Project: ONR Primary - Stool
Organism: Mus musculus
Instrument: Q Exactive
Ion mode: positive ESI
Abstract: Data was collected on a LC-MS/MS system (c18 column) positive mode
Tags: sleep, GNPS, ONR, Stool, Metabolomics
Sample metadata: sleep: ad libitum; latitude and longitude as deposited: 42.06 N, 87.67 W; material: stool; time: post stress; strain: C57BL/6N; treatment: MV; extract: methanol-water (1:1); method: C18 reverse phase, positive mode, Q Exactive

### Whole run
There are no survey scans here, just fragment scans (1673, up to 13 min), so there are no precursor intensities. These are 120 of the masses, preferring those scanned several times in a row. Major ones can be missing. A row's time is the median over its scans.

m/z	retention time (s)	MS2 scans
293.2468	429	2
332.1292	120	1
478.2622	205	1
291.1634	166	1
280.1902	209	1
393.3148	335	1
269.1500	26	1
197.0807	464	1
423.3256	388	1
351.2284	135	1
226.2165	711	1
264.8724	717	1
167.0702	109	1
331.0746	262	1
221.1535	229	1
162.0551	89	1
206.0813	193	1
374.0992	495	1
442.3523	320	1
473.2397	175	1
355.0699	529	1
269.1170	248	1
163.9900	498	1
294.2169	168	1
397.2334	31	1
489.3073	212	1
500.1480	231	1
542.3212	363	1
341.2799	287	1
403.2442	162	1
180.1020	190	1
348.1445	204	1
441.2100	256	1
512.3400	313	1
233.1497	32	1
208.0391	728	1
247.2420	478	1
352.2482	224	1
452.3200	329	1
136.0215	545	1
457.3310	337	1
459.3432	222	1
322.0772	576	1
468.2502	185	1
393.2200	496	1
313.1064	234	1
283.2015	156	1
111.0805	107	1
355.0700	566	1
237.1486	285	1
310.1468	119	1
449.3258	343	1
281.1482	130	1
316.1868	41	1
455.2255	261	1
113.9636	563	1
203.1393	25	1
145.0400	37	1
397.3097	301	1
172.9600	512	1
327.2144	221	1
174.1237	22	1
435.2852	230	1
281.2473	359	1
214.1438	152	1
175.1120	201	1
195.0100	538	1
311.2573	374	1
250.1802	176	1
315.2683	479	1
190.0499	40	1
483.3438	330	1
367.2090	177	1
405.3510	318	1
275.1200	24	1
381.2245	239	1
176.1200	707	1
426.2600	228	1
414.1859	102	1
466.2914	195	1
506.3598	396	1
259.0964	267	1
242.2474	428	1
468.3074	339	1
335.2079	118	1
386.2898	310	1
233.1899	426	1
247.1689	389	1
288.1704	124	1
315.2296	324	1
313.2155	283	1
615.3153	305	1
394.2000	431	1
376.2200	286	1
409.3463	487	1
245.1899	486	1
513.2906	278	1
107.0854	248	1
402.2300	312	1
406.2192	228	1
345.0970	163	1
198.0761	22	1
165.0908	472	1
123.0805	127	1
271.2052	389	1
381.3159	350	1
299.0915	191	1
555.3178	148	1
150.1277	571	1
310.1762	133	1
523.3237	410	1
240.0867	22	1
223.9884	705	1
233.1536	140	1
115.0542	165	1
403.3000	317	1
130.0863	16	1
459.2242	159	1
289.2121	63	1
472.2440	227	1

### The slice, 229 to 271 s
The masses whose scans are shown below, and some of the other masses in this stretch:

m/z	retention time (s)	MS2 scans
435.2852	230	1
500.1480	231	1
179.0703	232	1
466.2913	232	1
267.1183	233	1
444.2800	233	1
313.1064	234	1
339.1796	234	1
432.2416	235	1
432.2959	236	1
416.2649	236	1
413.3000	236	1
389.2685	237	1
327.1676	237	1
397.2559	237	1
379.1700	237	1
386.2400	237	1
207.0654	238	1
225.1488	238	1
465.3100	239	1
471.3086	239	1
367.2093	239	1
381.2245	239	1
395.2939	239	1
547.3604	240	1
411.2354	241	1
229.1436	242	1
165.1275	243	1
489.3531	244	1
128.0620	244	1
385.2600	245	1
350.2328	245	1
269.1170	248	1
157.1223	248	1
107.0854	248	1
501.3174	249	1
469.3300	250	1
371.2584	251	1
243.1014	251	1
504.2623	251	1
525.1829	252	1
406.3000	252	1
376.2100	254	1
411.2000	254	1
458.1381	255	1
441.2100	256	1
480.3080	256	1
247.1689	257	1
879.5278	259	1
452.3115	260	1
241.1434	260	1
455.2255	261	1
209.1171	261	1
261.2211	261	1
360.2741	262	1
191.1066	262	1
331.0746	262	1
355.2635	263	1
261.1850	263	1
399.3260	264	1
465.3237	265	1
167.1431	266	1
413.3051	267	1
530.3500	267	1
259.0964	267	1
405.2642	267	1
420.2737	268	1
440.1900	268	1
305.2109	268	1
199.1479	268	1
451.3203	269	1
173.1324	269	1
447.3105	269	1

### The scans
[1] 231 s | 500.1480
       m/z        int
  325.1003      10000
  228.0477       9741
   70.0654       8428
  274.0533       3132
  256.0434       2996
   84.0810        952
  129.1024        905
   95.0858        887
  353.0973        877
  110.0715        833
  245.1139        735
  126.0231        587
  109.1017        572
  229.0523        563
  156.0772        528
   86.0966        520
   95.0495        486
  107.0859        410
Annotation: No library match. Formula candidates: C24H26N3O7S+, score 0.12. Low-mass fragments fit 129.1024 C6H13N2O+, 109.1017 C8H13+, 95.0858 C7H11+, 86.0966 C5H12N+, 84.0810 C5H10N+, 70.0654 C4H8N+.

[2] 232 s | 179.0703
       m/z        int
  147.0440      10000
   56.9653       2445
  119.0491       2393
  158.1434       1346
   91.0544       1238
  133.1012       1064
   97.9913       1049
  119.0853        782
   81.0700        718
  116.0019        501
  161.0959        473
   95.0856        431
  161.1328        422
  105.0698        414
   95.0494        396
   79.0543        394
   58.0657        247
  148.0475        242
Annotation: Tentatively Methyl 4-hydroxycinnamate, COC(=O)C=Cc1ccc(O)cc1 (C10H10O3, [M+H]+).
Structure candidates for C10H10O3 [M+H]+, most likely first: Methyl 4-hydroxycinnamate, COC(=O)C=Cc1ccc(O)cc1, p=0.63 | methyl (2E)-3-(3-hydroxyphenyl)acrylate, COC(=O)C=Cc1cccc(O)c1, p=0.04 | not listed, p=0.33
Assigned peaks: 147.0440: C9H7O2+ (loss of CH4O) | 119.0491: C8H7O+ (loss of C2H4O2) | 105.0698: C8H9+ (loss of C2H2O3) | 95.0856: C7H11+ (loss of C3O3) | 91.0544: C7H7+ (loss of C3H4O3) | 81.0700: C6H9+ (loss of C4H2O3)

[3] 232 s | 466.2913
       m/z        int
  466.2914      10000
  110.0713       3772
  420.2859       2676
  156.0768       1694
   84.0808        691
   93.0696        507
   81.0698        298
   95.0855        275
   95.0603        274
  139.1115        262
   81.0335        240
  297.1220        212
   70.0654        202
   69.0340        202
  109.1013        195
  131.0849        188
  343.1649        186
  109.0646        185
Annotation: Tentative composition C24H40N3O6+.
Assigned peaks: 466.2914: C24H40N3O6+ precursor | 420.2859: C23H38N3O4+ (loss of CH2O2) | 156.0768: C6H10N3O2+ | 139.1115: C9H15O+ | 131.0849: C10H11+ | 110.0713: C5H8N3+ | 109.1013: C8H13+ | 109.0646: C7H9O+ | 95.0855: C7H11+ | 95.0603: C5H7N2+ | 93.0696: C7H9+ | 84.0808: C5H10N+ | 81.0698: C6H9+ | 81.0335: C5H5O+ | 70.0654: C4H8N+ | 69.0340: C4H5O+

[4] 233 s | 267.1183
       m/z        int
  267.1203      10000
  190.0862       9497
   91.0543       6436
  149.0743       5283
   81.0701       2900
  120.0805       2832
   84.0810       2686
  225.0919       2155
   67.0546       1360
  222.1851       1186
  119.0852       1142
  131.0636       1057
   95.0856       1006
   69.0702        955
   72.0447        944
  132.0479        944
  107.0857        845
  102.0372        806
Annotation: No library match. Formula: undetermined. Low-mass fragments fit 107.0857 C8H11+, 91.0543 C7H7+, 84.0810 C5H10N+, 81.0701 C6H9+, 72.0447 C3H6NO+, 69.0702 C5H9+, 67.0546 C5H7+.

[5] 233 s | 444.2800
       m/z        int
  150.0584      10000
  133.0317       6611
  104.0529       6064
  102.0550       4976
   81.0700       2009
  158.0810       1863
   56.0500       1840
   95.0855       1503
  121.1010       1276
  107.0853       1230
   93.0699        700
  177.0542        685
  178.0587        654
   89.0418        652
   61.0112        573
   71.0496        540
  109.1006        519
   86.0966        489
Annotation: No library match. Formula: undetermined. Low-mass fragments fit 121.1010 C9H13+, 109.1006 C8H13+, 107.0853 C8H11+, 102.0550 C4H8NO2+, 95.0855 C7H11+, 93.0699 C7H9+, 81.0700 C6H9+, 71.0496 C4H7O+, 56.0500 C3H6N+.

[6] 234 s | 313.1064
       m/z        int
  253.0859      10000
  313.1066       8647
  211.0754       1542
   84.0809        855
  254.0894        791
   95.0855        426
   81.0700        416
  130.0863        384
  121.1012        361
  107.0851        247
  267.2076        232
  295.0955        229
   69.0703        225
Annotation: Tentative composition C18H17O5+.
Structure candidates for C18H16O5 [M+H]+, most likely first: Combretastatin D-1, O=C1CCc2ccc(O)c(c2)Oc2ccc(cc2)C2OC2CO1, p=0.26 | O=C1CCc2ccc(O)c(c2)Oc2cccc(c2)C2OC2CO1, p=0.04 | not listed, p=0.70
Assigned peaks: 313.1066: C18H17O5+ precursor | 253.0859: C16H13O3+ (loss of C2H4O2) | 211.0754: C14H11O2+ (loss of C4H6O3) | 95.0855: C7H11+ | 81.0700: C6H9+

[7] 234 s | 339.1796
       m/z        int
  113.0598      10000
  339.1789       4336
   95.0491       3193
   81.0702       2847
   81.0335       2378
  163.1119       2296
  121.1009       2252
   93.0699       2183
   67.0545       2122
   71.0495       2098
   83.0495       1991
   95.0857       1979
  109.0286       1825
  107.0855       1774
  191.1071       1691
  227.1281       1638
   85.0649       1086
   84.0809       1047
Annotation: Formula only (level 4): ion C18H27O6+; adduct uncertain.
Assigned peaks: 339.1789: C18H27O6+ precursor | 227.1281: C12H19O4+ (loss of C6H8O2) | 191.1071: C12H15O2+ (loss of C6H12O4) | 163.1119: C11H15O+ (loss of C7H12O5) | 121.1009: C9H13+ | 113.0598: C6H9O2+ | 109.0286: C6H5O2+ | 107.0855: C8H11+ | 95.0857: C7H11+ | 95.0491: C6H7O+ | 93.0699: C7H9+ | 85.0649: C5H9O+ | 83.0495: C5H7O+ | 81.0702: C6H9+ | 81.0335: C5H5O+ | 71.0495: C4H7O+ | 67.0545: C5H7+

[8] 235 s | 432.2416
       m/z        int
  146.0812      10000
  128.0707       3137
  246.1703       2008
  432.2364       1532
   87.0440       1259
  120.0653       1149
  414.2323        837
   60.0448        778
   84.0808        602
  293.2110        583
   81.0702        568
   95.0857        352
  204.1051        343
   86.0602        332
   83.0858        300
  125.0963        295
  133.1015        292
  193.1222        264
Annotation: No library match. Formula candidates: C21H38NO6S+, score 0.89. If right, neutral C21H37NO6S, [M+H]+. Under C21H38NO6S+: assigned product ions: 414.2323 C21H36NO5S+, 293.2110 C18H29O3+, 246.1703 C12H24NO4+, 146.0812 C6H12NO3+, 128.0707 C6H10NO2+, 120.0653 C4H10NO3+, 87.0440 C4H7O2+, 84.0808 C5H10N+, 81.0702 C6H9+, 60.0448 C2H6NO+.

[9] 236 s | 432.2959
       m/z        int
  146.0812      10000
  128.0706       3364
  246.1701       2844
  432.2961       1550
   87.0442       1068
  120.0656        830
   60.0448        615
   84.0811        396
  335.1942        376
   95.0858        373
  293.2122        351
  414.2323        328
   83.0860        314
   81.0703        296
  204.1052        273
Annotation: Tentative composition C22H42NO7+. A better scan would help confirm this.
Assigned peaks: 432.2961: C22H42NO7+ precursor | 246.1701: C12H24NO4+ (loss of C10H18O3) | 146.0812: C6H12NO3+ | 128.0706: C6H10NO2+ | 120.0656: C4H10NO3+ | 87.0442: C4H7O2+ | 60.0448: C2H6NO+

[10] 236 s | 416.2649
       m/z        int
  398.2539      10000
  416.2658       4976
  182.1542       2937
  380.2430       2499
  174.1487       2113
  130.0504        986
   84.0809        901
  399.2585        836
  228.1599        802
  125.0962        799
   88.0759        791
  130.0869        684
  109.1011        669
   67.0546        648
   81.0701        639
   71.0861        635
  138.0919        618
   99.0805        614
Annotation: Tentative composition C21H38NO7+.
Assigned peaks: 416.2658: C21H38NO7+ precursor | 398.2539: C21H36NO6+ (loss of H2O) | 380.2430: C21H34NO5+ (loss of 2 H2O) | 228.1599: C12H22NO3+ (loss of C9H16O4) | 182.1542: C11H20NO+ | 174.1487: C9H20NO2+ | 138.0919: C8H12NO+ | 130.0869: C6H12NO2+ | 130.0504: C5H8NO3+ | 125.0962: C8H13O+ | 109.1011: C8H13+ | 99.0805: C6H11O+ | 88.0759: C4H10NO+ | 84.0809: C5H10N+ | 81.0701: C6H9+ | 71.0861: C5H11+ | 67.0546: C5H7+

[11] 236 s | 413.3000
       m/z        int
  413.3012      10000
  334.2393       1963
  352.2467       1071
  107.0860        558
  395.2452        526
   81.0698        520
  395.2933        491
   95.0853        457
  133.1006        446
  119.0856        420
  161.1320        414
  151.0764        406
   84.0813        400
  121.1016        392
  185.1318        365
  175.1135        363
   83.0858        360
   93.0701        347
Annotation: Tentative composition C22H41N2O5+. A better scan would help confirm this.
Assigned peaks: 413.3012: C22H41N2O5+ precursor | 352.2467: C20H34NO4+ (loss of C2H7NO) | 334.2393: C20H32NO3+ | 185.1318: C14H17+ | 161.1320: C12H17+ | 151.0764: C9H11O2+ | 133.1006: C10H13+ | 121.1016: C9H13+ | 119.0856: C9H11+ | 107.0860: C8H11+ | 95.0853: C7H11+ | 93.0701: C7H9+ | 84.0813: C5H10N+ | 83.0858: C6H11+ | 81.0698: C6H9+

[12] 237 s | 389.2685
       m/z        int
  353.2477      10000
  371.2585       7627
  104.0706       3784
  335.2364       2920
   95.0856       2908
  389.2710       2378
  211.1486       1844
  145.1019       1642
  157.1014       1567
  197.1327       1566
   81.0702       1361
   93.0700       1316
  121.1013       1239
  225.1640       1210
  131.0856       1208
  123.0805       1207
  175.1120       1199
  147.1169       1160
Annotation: C24H37O4+; most likely C24H40O6 as [M+H-2H2O]+. No structure assigned. Class: Steroids and steroid derivatives.
Structure candidates, most likely first: 3beta,7alpha,12alpha-Trihydroxychol-5-en-24-oic Acid, CC(CCC(=O)O)C1CCC2C3C(O)C=C4CC(O)CCC4(C)C3CC(O)C12C as [M+H-H2O]+, p=0.11 | CC(CCC(=O)O)C1CCC2C3C(O)C(O)C4CC(O)CCC4(C)C3CC(O)C12C as [M+H-2H2O]+, p=0.05 | CC(CCC(=O)O)C1CCC2C3C(=O)C(O)C4CC(O)CCC4(C)C3CCC12C as [M+H-H2O]+, p=0.04 | not listed, p=0.80
Assigned peaks: 389.2710: C24H37O4+ precursor | 371.2585: C24H35O3+ (loss of H2O) | 353.2477: C24H33O2+ (loss of 2 H2O) | 335.2364: C24H31O+ (loss of 3 H2O) | 225.1640: C17H21+ (loss of C7H16O4) | 211.1486: C16H19+ (loss of C8H18O4) | 197.1327: C15H17+ (loss of C9H20O4) | 175.1120: C12H15O+ | 157.1014: C12H13+ | 147.1169: C11H15+ | 145.1019: C11H13+ | 131.0856: C10H11+ | 123.0805: C8H11O+ | 121.1013: C9H13+ | 95.0856: C7H11+ | 93.0700: C7H9+ | 81.0702: C6H9+

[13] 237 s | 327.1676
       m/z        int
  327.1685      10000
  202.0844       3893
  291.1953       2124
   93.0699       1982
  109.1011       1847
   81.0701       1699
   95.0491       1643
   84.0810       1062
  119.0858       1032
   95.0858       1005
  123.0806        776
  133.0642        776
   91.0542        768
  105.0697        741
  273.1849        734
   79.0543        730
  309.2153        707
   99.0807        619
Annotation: Tentative composition C17H24N2NaO3+. A better scan would help confirm this.
Assigned peaks: 327.1685: C17H24N2NaO3+ precursor | 202.0844: C10H13NNaO2+ (loss of C7H11NO) | 133.0642: C9H9O+ (loss of C8H15N2NaO2) | 123.0806: C8H11O+ | 119.0858: C9H11+ | 109.1011: C8H13+ | 105.0697: C8H9+ | 99.0807: C6H11O+ | 95.0858: C7H11+ | 95.0491: C6H7O+ | 93.0699: C7H9+ | 91.0542: C7H7+ | 84.0810: C5H10N+ | 81.0701: C6H9+ | 79.0543: C6H7+

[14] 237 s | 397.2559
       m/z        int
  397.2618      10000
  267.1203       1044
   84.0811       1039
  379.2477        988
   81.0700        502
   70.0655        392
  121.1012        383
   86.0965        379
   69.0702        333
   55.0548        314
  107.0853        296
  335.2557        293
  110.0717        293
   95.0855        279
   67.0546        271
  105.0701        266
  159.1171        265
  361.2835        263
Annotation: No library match. Formula: undetermined. Low-mass fragments fit 159.1171 C12H15+, 121.1012 C9H13+, 107.0853 C8H11+, 105.0701 C8H9+, 95.0855 C7H11+, 86.0965 C5H12N+, 84.0811 C5H10N+, 81.0700 C6H9+, 70.0655 C4H8N+, 69.0702 C5H9+, 67.0546 C5H7+, 55.0548 C4H7+.

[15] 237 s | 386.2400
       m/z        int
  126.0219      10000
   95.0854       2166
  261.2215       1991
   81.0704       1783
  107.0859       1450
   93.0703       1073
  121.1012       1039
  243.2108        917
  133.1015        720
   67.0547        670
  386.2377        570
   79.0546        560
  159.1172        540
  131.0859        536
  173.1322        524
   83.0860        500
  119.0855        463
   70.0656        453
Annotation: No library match. Formula: undetermined. Low-mass fragments fit 173.1322 C13H17+, 159.1172 C12H15+, 133.1015 C10H13+, 131.0859 C10H11+, 121.1012 C9H13+, 107.0859 C8H11+, 95.0854 C7H11+, 93.0703 C7H9+, 81.0704 C6H9+, 79.0546 C6H7+, 67.0547 C5H7+.

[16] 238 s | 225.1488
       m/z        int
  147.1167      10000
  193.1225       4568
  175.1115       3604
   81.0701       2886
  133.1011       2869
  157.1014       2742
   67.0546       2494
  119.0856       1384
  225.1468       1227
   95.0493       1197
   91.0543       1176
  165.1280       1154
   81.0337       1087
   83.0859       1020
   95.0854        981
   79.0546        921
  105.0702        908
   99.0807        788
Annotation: C13H21O3+; most likely C13H20O3 as [M+H]+. No structure assigned.
Structure candidates for C13H20O3 [M+H]+, most likely first: Methyl jasmonate, CCC=CCC1C(=O)CCC1CC(=O)OC, p=0.07 | methyl 7-(5-oxocyclopenten-1-yl)heptanoate, COC(=O)CCCCCCC1=CCCC1=O, p=0.07 | not listed, p=0.86
Assigned peaks: 225.1468: C13H21O3+ precursor | 193.1225: C12H17O2+ (loss of CH4O) | 175.1115: C12H15O+ | 165.1280: C11H17O+ (loss of C2H4O2) | 157.1014: C12H13+ | 147.1167: C11H15+ (loss of C2H6O3) | 133.1011: C10H13+ (loss of C3H8O3) | 119.0856: C9H11+ (loss of C4H10O3) | 105.0702: C8H9+ (loss of C5H12O3) | 99.0807: C6H11O+ (loss of C7H10O2) | 95.0854: C7H11+ (loss of C6H10O3) | 95.0493: C6H7O+ (loss of C7H14O2) | 91.0543: C7H7+ (loss of C6H14O3) | 83.0859: C6H11+ (loss of C7H10O3) | 81.0701: C6H9+ (loss of C7H12O3) | 81.0337: C5H5O+ (loss of C8H16O2) | 79.0546: C6H7+ (loss of C7H14O3) | 67.0546: C5H7+ (loss of C8H14O3)

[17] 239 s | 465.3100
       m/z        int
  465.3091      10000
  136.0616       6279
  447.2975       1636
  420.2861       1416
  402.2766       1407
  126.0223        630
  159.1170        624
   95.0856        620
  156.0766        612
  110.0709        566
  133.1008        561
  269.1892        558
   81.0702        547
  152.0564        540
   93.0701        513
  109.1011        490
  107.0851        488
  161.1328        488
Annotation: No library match. Formula: undetermined. Low-mass fragments fit 161.1328 C12H17+, 159.1170 C12H15+, 156.0766 C6H10N3O2+, 133.1008 C10H13+, 110.0709 C5H8N3+, 109.1011 C8H13+, 107.0851 C8H11+, 95.0856 C7H11+, 93.0701 C7H9+, 81.0702 C6H9+.

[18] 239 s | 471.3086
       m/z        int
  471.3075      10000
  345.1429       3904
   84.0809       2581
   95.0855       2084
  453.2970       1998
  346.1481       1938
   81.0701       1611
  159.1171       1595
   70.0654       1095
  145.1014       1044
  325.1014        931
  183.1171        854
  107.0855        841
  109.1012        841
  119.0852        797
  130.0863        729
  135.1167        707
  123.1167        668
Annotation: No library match. Formula: undetermined. Mass differences fit H2O to 453.2970. Low-mass fragments fit 159.1171 C12H15+, 145.1014 C11H13+, 135.1167 C10H15+, 130.0863 C6H12NO2+, 123.1167 C9H15+, 119.0852 C9H11+, 109.1012 C8H13+, 107.0855 C8H11+, 95.0855 C7H11+, 84.0809 C5H10N+, 81.0701 C6H9+, 70.0654 C4H8N+.

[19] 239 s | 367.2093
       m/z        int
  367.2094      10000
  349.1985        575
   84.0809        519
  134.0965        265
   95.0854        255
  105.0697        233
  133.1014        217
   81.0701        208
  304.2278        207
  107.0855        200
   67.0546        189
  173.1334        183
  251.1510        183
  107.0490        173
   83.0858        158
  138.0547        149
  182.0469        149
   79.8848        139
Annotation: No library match. Formula: undetermined. Mass differences fit H2O to 349.1985. Low-mass fragments fit 173.1334 C13H17+, 134.0965 C9H12N+, 133.1014 C10H13+, 107.0855 C8H11+, 107.0490 C7H7O+, 105.0697 C8H9+, 95.0854 C7H11+, 84.0809 C5H10N+, 83.0858 C6H11+, 81.0701 C6H9+, 67.0546 C5H7+.

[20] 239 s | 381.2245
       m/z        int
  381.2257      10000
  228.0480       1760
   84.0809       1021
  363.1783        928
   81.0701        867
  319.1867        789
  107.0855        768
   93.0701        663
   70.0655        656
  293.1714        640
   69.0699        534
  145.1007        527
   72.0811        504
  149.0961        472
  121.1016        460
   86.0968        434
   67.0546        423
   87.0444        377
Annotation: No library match. Formula: undetermined. Low-mass fragments fit 149.0961 C10H13O+, 145.1007 C11H13+, 121.1016 C9H13+, 107.0855 C8H11+, 93.0701 C7H9+, 87.0444 C4H7O2+, 86.0968 C5H12N+, 84.0809 C5H10N+, 81.0701 C6H9+, 72.0811 C4H10N+, 70.0655 C4H8N+, 69.0699 C5H9+, 67.0546 C5H7+.

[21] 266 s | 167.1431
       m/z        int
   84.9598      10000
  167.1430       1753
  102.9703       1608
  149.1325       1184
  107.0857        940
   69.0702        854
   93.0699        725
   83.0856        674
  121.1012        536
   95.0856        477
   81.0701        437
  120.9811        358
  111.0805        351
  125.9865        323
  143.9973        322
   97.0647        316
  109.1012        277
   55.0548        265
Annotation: The ion is C11H19O+. Much of the strong signal is not assigned to this ion.

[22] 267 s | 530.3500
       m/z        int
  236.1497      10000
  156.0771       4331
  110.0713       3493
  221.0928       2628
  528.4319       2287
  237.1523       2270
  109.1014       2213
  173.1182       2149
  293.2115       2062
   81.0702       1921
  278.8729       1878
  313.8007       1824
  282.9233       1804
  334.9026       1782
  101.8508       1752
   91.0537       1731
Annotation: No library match. Formula: undetermined. Low-mass fragments fit 110.0713 C5H8N3+, 109.1014 C8H13+, 91.0537 C7H7+, 81.0702 C6H9+.

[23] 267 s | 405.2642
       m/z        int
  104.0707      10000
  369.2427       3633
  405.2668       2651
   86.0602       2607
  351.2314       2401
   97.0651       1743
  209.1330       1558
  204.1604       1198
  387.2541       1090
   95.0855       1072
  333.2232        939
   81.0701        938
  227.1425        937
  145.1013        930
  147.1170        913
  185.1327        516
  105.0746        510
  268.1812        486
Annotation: The ion is C24H37O5+. A better scan would help confirm this.

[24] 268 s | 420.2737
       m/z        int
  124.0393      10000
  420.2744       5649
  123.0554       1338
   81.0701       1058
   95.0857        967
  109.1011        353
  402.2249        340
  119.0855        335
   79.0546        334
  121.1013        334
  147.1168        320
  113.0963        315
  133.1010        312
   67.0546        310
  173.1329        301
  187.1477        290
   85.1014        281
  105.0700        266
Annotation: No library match. Formula candidates: C24H38NO5+, score 0.81. Under C24H38NO5+: fragment formulas: 95.0857 C7H11+, 81.0701 C6H9+.

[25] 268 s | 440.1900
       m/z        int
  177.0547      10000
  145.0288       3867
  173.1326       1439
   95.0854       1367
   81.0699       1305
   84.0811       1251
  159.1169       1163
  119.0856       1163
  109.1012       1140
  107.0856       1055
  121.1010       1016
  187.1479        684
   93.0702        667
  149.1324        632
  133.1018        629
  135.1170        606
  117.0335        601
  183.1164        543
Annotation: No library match. Formula candidates: C21H30NO9+, score 0.43. Low-mass fragments fit 173.1326 C13H17+, 159.1169 C12H15+, 149.1324 C11H17+, 135.1170 C10H15+, 133.1018 C10H13+, 121.1010 C9H13+, 119.0856 C9H11+, 109.1012 C8H13+, 107.0856 C8H11+, 95.0854 C7H11+, 93.0702 C7H9+, 84.0811 C5H10N+, 81.0699 C6H9+.

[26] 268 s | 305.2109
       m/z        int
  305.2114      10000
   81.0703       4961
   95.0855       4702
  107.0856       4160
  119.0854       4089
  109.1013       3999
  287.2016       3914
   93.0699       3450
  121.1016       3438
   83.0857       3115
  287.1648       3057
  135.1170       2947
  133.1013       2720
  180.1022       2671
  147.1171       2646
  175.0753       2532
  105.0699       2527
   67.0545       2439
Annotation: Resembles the [M+H-H2O]+ spectrum of FA 18:4;O (m/z 275.2006); the precursor differs by +CH2O. That gives C19H29O3+. Treat the relationship as a lead only.
Assigned peaks: 305.2114: C19H29O3+ precursor | 287.2016: C19H27O2+ (loss of H2O) | 147.1171: C11H15+ (loss of C8H14O3) | 135.1170: C10H15+ (loss of C9H14O3) | 133.1013: C10H13+ (loss of C9H16O3) | 121.1016: C9H13+ (loss of C10H16O3) | 119.0854: C9H11+ (loss of C10H18O3) | 109.1013: C8H13+ (loss of C11H16O3) | 107.0856: C8H11+ (loss of C11H18O3) | 105.0699: C8H9+ | 95.0855: C7H11+ | 93.0699: C7H9+ | 83.0857: C6H11+ | 81.0703: C6H9+ | 67.0545: C5H7+

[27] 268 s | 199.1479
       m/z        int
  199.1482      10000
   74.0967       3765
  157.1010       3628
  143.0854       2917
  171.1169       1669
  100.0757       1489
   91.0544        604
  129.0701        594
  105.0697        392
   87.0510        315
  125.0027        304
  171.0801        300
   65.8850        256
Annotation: The ion is C15H19+.
Assigned peaks: 199.1482: C15H19+ precursor | 171.1169: C13H15+ (loss of C2H4) | 157.1010: C12H13+ (loss of C3H6) | 143.0854: C11H11+ (loss of C4H8) | 129.0701: C10H9+ (loss of C5H10) | 105.0697: C8H9+ (loss of C7H10) | 91.0544: C7H7+ (loss of C8H12)

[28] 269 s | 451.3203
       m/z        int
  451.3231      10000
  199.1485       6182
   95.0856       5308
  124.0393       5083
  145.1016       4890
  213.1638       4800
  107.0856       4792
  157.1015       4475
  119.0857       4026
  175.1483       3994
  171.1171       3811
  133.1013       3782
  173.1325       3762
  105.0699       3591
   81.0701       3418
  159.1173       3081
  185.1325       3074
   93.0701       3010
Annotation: The ion is C30H43O3+.
Assigned peaks: 451.3231: C30H43O3+ precursor | 213.1638: C16H21+ | 199.1485: C15H19+ | 185.1325: C14H17+ | 175.1483: C13H19+ | 173.1325: C13H17+ | 171.1171: C13H15+ | 159.1173: C12H15+ | 157.1015: C12H13+ | 145.1016: C11H13+ | 133.1013: C10H13+ | 119.0857: C9H11+ | 107.0856: C8H11+ | 105.0699: C8H9+ | 95.0856: C7H11+ | 93.0701: C7H9+ | 81.0701: C6H9+

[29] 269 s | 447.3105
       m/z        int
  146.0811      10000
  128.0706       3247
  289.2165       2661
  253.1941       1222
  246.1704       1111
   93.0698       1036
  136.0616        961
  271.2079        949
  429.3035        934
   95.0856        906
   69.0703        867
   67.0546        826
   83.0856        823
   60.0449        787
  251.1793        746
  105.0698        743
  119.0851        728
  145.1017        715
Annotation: The ion is C27H43O5+. A better scan would help confirm this. Much of the strong signal is not assigned to this ion.

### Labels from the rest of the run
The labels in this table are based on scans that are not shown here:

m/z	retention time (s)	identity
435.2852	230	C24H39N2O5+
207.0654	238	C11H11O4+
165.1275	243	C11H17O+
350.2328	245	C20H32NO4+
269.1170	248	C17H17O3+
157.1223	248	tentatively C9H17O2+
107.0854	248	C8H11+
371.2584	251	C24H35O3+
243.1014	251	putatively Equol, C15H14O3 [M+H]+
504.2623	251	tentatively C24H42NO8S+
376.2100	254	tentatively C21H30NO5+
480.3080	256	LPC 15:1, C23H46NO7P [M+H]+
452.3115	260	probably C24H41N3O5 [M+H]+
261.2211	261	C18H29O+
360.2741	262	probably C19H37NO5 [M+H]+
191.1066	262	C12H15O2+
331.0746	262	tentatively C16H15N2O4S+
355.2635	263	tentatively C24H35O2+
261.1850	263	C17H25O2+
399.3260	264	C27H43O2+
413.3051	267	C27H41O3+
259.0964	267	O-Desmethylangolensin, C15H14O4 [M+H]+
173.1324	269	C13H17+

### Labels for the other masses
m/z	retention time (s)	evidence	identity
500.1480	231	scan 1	unknown
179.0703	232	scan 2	tentatively Methyl 4-hydroxycinnamate, C10H10O3 [M+H]+
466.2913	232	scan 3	tentatively C24H40N3O6+
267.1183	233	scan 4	unknown
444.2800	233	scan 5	unknown
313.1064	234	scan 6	tentatively C18H17O5+
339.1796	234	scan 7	C18H27O6+
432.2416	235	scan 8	unknown
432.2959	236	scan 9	tentatively C22H42NO7+
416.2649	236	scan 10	tentatively C21H38NO7+
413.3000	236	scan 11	tentatively C22H41N2O5+
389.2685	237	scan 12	probably C24H40O6 [M+H-2H2O]+
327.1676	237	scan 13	tentatively C17H24N2NaO3+
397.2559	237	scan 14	unknown
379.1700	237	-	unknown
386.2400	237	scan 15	unknown
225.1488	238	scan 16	probably C13H20O3 [M+H]+
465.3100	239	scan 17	unknown
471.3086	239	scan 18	unknown
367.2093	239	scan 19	unknown
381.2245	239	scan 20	unknown
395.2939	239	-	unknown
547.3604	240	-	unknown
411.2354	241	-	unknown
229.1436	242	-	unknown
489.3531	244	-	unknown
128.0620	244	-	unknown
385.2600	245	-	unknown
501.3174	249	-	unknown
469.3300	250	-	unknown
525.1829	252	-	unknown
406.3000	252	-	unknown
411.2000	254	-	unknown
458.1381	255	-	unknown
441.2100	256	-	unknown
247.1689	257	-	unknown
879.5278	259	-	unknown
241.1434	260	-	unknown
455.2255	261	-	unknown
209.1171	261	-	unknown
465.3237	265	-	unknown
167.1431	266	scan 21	probably C11H19O+ (the spectrum may be mixed)
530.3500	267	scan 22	unknown
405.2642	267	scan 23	probably C24H37O5+
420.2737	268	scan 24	unknown
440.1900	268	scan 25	unknown
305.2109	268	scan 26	C19H29O3+
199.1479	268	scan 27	C15H19+
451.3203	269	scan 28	C30H43O3+
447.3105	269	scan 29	probably C27H43O5+ (the spectrum may be mixed)